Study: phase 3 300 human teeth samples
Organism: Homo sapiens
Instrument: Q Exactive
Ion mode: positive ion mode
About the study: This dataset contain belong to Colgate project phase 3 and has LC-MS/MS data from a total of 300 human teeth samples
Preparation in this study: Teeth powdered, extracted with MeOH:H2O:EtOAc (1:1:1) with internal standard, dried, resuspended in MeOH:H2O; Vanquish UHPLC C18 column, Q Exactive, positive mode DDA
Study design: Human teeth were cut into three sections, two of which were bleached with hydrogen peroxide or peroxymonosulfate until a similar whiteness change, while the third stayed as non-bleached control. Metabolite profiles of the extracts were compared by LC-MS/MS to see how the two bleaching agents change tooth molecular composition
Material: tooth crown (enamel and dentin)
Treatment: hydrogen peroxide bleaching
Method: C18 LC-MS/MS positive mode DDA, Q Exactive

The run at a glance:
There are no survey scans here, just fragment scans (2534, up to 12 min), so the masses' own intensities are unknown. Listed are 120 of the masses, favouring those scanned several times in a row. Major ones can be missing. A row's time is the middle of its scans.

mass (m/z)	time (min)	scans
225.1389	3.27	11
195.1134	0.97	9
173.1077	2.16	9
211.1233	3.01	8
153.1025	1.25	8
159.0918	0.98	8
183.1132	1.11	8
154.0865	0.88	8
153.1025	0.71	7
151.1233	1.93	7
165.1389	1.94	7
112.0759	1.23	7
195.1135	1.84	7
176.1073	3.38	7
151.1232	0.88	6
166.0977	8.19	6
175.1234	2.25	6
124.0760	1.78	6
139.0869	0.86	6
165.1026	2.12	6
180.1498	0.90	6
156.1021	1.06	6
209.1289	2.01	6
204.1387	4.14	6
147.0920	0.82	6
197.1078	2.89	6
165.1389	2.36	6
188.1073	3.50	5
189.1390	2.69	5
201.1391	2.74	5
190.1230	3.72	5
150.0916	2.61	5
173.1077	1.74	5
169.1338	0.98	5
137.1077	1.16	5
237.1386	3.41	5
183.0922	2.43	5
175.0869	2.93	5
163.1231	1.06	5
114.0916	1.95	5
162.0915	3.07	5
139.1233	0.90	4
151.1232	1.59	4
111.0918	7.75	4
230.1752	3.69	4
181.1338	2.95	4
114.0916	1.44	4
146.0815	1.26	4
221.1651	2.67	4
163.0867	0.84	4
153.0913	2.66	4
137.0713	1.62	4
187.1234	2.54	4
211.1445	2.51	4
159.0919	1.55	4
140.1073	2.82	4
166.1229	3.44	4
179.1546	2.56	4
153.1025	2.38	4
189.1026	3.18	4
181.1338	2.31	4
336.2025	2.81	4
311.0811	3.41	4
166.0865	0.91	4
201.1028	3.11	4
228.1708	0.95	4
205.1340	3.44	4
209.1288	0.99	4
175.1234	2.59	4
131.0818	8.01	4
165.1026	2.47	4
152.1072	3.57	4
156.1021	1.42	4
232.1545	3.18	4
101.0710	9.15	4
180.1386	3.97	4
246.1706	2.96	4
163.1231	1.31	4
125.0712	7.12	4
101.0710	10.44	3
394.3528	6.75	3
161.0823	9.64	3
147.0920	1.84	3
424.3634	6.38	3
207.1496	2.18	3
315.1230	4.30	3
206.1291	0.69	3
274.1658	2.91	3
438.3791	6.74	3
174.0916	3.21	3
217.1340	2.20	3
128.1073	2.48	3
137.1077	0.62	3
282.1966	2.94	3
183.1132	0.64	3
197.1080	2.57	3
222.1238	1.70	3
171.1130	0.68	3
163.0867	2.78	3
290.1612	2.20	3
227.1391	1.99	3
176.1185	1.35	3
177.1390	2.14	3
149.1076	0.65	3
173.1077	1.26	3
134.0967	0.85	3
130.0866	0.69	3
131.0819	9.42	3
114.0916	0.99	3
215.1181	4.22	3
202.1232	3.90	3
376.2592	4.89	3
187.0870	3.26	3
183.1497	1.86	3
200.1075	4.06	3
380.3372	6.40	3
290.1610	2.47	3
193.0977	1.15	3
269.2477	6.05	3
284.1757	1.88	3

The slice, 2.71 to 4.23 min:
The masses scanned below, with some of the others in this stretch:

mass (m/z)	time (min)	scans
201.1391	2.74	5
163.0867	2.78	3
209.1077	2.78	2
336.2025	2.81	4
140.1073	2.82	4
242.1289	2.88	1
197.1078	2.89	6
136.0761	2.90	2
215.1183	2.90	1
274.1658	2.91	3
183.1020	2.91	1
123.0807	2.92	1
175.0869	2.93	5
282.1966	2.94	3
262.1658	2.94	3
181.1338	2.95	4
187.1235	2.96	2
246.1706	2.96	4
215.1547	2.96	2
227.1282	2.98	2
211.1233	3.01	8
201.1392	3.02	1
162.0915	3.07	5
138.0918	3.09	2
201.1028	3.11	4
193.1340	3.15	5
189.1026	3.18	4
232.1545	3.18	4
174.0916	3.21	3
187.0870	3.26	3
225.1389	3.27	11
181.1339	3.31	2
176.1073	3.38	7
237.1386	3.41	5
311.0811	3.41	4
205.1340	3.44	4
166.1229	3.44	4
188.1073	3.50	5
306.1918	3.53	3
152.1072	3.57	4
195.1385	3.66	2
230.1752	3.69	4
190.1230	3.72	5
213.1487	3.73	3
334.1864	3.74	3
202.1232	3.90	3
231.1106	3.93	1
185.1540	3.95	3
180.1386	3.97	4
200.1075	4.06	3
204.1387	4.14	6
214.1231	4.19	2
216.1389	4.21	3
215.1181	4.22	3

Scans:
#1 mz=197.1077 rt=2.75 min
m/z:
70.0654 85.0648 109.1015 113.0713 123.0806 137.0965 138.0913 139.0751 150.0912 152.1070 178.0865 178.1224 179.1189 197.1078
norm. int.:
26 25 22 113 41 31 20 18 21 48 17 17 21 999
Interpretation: Tentative composition C13H13N2+. Another ion of the same compound would help confirm this.

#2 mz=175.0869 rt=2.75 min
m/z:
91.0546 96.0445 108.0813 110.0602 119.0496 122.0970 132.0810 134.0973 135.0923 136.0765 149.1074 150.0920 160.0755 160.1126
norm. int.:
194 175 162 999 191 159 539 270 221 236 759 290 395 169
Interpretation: Tentative composition C10H11N2O+.
Peaks: 91.0546 C7H7+ (loss of C3H4N2O); 96.0445 C5H6NO+ (loss of C5H5N); 108.0813 C7H10N+ (loss of C3HNO); 110.0602 C6H8NO+ (loss of C4H3N); 119.0496 C8H7O+ (loss of C2H4N2); 132.0810 C9H10N+ (loss of HNCO); 136.0765 C8H10NO+ (loss of C2HN)

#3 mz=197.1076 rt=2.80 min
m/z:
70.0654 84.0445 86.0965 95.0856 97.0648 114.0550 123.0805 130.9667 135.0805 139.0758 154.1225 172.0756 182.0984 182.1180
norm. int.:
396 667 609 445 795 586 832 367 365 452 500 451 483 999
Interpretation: Tentative composition C13H13N2+. Another ion of the same compound would help confirm this. Some main peaks are unassigned, so the spectrum may be mixed.

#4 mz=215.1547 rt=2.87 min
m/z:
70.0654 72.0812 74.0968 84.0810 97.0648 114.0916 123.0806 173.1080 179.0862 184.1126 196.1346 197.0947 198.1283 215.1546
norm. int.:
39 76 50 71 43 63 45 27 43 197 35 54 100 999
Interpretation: C14H19N2+; most likely C14H18N2 as [M+H]+. No structure assigned.
Peaks: 70.0654 C4H8N+; 72.0812 C4H10N+; 74.0968 C4H12N+; 84.0810 C5H10N+; 173.1080 C11H13N2+ (loss of C3H6); 184.1126 C13H14N+ (loss of CH5N); 198.1283 C14H16N+ (loss of NH3); 215.1546 C14H19N2+ precursor

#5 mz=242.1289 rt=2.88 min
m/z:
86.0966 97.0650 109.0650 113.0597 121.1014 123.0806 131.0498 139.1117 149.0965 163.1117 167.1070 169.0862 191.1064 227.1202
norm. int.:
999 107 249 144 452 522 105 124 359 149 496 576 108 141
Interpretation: Low-mass fragments fit 163.1117 C11H15O+, 139.1117 C9H15O+, 123.0806 C8H11O+, 121.1014 C9H13+, 109.0650 C7H9O+, 97.0650 C6H9O+, 86.0966 C5H12N+. Often a marker: 86.0966 (leucine or isoleucine immonium); isomers are possible. No confident formula. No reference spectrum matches.

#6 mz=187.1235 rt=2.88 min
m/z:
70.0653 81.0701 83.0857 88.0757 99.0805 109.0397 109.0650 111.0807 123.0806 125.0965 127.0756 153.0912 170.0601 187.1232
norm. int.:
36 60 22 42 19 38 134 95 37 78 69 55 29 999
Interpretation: Tentative composition C12H15N2+. A better scan would help confirm this.

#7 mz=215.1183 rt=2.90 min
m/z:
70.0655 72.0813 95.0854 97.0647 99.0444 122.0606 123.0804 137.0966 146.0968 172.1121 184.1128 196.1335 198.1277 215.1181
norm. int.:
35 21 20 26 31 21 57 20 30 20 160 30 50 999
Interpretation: C13H15N2O+; most likely C13H14N2O as [M+H]+. No structure assigned.

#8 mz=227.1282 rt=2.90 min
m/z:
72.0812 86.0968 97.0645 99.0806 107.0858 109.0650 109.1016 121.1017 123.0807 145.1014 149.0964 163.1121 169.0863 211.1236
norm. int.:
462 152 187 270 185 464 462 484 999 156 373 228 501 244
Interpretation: Losses from the precursor: CH2O2 + H2O to 163.1121. Low-mass fragments fit 169.0863 C9H13O3+, 163.1121 C11H15O+, 149.0964 C10H13O+, 123.0807 C8H11O+, 121.1017 C9H13+, 109.1016 C8H13+, 109.0650 C7H9O+, 107.0858 C8H11+, 99.0806 C6H11O+, 97.0645 C6H9O+, 86.0968 C5H12N+, 72.0812 C4H10N+. Often a marker: 86.0968 (leucine or isoleucine immonium); isomers are possible. No confident formula. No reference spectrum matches.

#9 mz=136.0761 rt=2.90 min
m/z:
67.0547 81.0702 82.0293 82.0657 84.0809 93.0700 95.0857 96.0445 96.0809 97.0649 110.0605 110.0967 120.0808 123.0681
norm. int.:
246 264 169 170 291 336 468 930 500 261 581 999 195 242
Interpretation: Tentative composition C8H10NO+.
Peaks: 67.0547 C5H7+ (loss of C3H3NO); 81.0702 C6H9+ (loss of C2HNO); 82.0293 C4H4NO+ (loss of C4H6); 82.0657 C5H8N+ (loss of C3H2O); 93.0700 C7H9+ (loss of HNCO); 96.0445 C5H6NO+ (loss of C3H4); 97.0649 C6H9O+ (loss of C2HN); 110.0605 C6H8NO+ (loss of C2H2); 123.0681 C7H9NO+•

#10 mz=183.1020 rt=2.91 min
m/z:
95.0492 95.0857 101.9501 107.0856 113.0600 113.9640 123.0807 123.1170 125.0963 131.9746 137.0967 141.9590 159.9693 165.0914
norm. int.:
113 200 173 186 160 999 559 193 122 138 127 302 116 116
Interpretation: C10H15O3+; most likely C10H14O3 as [M+H]+. No structure assigned.
Peaks: 95.0492 C6H7O+ (loss of C4H8O2); 95.0857 C7H11+ (loss of C3H4O3); 107.0856 C8H11+ (loss of C2H4O3); 113.0600 C6H9O2+ (loss of C4H6O); 123.0807 C8H11O+ (loss of C2H4O2); 125.0963 C8H13O+ (loss of C2H2O2); 137.0967 C9H13O+ (loss of CH2O2); 165.0914 C10H13O2+ (loss of H2O)

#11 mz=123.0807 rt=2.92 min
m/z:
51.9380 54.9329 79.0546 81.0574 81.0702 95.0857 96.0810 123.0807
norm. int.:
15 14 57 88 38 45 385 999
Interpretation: C8H11O+; most likely C8H10O as [M+H]+. No structure assigned.

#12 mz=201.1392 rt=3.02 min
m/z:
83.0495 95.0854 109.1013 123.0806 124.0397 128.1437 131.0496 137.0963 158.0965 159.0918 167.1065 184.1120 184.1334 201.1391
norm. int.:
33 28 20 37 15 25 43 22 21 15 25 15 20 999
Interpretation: Tentative composition C13H17N2+. A better scan would help confirm this.

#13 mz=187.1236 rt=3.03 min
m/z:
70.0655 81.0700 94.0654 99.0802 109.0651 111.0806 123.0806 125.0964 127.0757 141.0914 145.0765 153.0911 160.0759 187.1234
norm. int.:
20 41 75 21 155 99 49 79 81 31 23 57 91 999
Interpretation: Tentative composition C12H15N2+. Another ion of the same compound would help confirm this.

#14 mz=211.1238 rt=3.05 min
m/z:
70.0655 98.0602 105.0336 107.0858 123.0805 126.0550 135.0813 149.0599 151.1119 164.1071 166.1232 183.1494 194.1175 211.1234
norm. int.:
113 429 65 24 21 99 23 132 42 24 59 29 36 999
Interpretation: Low-mass fragments fit 107.0858 C8H11+. No confident formula. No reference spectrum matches.

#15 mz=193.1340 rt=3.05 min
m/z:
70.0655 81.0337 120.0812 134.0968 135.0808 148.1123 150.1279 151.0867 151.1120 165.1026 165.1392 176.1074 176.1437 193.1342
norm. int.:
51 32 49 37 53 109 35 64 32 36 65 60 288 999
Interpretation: Tentative composition C11H17N2O+. A better scan would help confirm this.
Peaks: 70.0655 C4H8N+; 81.0337 C5H5O+; 120.0812 C8H10N+ (loss of C3H7NO); 134.0968 C9H12N+ (loss of C2H5NO); 135.0808 C9H11O+ (loss of C2H6N2); 148.1123 C10H14N+ (loss of CH3NO); 150.1279 C10H16N+ (loss of HNCO); 151.0867 C8H11N2O+ (loss of C3H6); 151.1120 C10H15O+ (loss of CH2N2); 165.1026 C9H13N2O+ (loss of C2H4); 165.1392 C10H17N2+ (loss of CO); 176.1074 C11H14NO+ (loss of NH3); 193.1342 C11H17N2O+ precursor

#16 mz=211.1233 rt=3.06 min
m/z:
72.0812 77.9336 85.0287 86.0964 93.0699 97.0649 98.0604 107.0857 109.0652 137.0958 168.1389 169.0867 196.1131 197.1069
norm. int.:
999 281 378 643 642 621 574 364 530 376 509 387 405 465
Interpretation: Tentative composition C14H15N2+. Some main peaks are unassigned, so the spectrum may be mixed.

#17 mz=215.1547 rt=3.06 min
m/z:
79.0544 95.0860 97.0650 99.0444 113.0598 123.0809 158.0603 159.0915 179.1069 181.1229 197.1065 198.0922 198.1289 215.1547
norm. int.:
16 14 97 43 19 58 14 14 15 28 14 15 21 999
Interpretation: Tentative composition C14H19N2+. A better scan would help confirm this.

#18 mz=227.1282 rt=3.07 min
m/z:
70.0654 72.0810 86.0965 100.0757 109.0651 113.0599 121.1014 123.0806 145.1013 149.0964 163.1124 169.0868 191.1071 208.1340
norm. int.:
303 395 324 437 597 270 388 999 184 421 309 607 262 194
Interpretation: Losses from the precursor: 2 H2O to 191.1071, CH2O2 + H2O to 163.1124. Low-mass fragments fit 169.0868 C9H13O3+, 163.1124 C11H15O+, 149.0964 C10H13O+, 123.0806 C8H11O+, 121.1014 C9H13+, 113.0599 C6H9O2+, 109.0651 C7H9O+, 86.0965 C5H12N+, 72.0810 C4H10N+, 70.0654 C4H8N+. Often a marker: 86.0965 (leucine or isoleucine immonium), 70.0654 (proline immonium); isomers are possible. No confident formula. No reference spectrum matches.

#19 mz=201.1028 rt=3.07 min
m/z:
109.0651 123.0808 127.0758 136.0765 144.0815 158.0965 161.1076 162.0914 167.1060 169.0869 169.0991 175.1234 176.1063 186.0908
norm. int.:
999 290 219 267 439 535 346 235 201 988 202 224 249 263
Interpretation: C12H13N2O+; most likely C12H12N2O as [M+H]+. No structure assigned. A better scan would help confirm this.
Peaks: 109.0651 C7H9O+ (loss of C5H4N2); 123.0808 C8H11O+ (loss of C4H2N2); 136.0765 C8H10NO+ (loss of C4H3N); 144.0815 C10H10N+ (loss of C2H3NO); 158.0965 C11H12N+ (loss of HNCO); 162.0914 C10H12NO+ (loss of C2HN)

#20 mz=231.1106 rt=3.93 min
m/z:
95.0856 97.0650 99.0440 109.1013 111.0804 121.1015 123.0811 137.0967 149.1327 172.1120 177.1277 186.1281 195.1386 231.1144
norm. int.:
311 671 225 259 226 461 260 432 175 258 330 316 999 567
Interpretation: C11H16N2NaO2+; most likely C11H16N2O2 as [M+Na]+. No structure assigned. Another ion of the same compound would help confirm this.
Peaks: 95.0856 C7H11+; 97.0650 C6H9O+; 99.0440 C5H7O2+; 109.1013 C8H13+; 111.0804 C7H11O+; 121.1015 C9H13+; 123.0811 C8H11O+; 137.0967 C9H13O+ (loss of C2H3N2NaO)

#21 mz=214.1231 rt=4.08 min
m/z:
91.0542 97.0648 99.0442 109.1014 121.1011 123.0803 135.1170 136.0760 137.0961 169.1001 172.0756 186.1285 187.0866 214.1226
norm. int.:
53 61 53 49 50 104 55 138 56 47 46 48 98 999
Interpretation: C14H16NO+; most likely C14H15NO as [M+H]+. No structure assigned.
Peaks: 91.0542 C7H7+; 97.0648 C6H9O+; 109.1014 C8H13+; 121.1011 C9H13+ (loss of C5H3NO); 123.0803 C8H11O+ (loss of C6H5N); 136.0760 C8H10NO+ (loss of C6H6); 137.0961 C9H13O+ (loss of C5H3N); 172.0756 C11H10NO+ (loss of C3H6); 186.1285 C13H16N+ (loss of CO); 214.1226 C14H16NO+ precursor

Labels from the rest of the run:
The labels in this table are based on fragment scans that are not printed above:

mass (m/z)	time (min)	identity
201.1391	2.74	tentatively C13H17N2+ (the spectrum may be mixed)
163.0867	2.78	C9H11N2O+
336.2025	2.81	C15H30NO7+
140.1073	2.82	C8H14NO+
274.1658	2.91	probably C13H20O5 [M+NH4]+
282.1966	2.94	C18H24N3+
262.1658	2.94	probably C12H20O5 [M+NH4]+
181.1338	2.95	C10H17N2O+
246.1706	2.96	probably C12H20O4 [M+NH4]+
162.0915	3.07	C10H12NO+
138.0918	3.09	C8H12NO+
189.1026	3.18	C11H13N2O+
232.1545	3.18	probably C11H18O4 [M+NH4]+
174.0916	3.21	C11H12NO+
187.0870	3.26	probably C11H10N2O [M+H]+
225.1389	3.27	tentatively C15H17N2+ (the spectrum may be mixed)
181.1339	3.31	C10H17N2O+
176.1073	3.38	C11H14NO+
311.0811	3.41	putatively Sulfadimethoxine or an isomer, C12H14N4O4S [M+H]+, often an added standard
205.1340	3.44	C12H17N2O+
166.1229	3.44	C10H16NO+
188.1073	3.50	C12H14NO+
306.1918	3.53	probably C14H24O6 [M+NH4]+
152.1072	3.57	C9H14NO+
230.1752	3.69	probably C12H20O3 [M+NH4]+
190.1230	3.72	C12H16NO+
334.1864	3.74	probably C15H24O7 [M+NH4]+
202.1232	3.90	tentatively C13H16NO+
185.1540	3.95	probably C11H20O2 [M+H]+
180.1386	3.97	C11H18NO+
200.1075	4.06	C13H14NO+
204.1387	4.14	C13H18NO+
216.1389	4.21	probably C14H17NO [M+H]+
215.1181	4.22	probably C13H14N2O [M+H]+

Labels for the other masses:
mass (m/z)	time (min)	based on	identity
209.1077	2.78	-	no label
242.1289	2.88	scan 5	no label
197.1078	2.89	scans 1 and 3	tentatively C13H13N2+
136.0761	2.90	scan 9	tentatively C8H10NO+
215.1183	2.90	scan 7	probably C13H14N2O [M+H]+
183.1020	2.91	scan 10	probably C10H14O3 [M+H]+
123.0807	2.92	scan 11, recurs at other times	probably C8H10O [M+H]+ (perhaps background, or a peak's tail)
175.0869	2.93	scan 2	tentatively C10H11N2O+
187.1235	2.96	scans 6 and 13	tentatively C12H15N2+
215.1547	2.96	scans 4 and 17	probably C14H18N2 [M+H]+
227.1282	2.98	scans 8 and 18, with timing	probably [M+H-H2O]+ of the molecule that gives 262.1658 (C12H20O5)
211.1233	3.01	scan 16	tentatively C14H15N2+ (the spectrum may be mixed)
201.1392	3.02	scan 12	tentatively C13H17N2+
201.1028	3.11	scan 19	probably C12H12N2O [M+H]+
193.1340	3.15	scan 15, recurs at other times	tentatively C11H17N2O+ (perhaps background, or a peak's tail)
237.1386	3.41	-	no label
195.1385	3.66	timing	probably [M+H-H2O]+ of the molecule that gives 230.1752 (C12H20O3)
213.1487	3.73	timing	probably [M+H]+ of the molecule that gives 230.1752 (C12H20O3)
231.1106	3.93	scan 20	probably C11H16N2O2 [M+Na]+
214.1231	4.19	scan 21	probably C14H15NO [M+H]+

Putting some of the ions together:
- At 2.94 min, 2 masses probably come from one molecule, C12H20O5: 262.1658 [M+NH4]+ and 227.1282 [M+H-H2O]+.
- At 3.69 min, 3 masses probably come from one molecule, C12H20O3: 230.1752 [M+NH4]+, 213.1487 [M+H]+ and 195.1385 [M+H-H2O]+.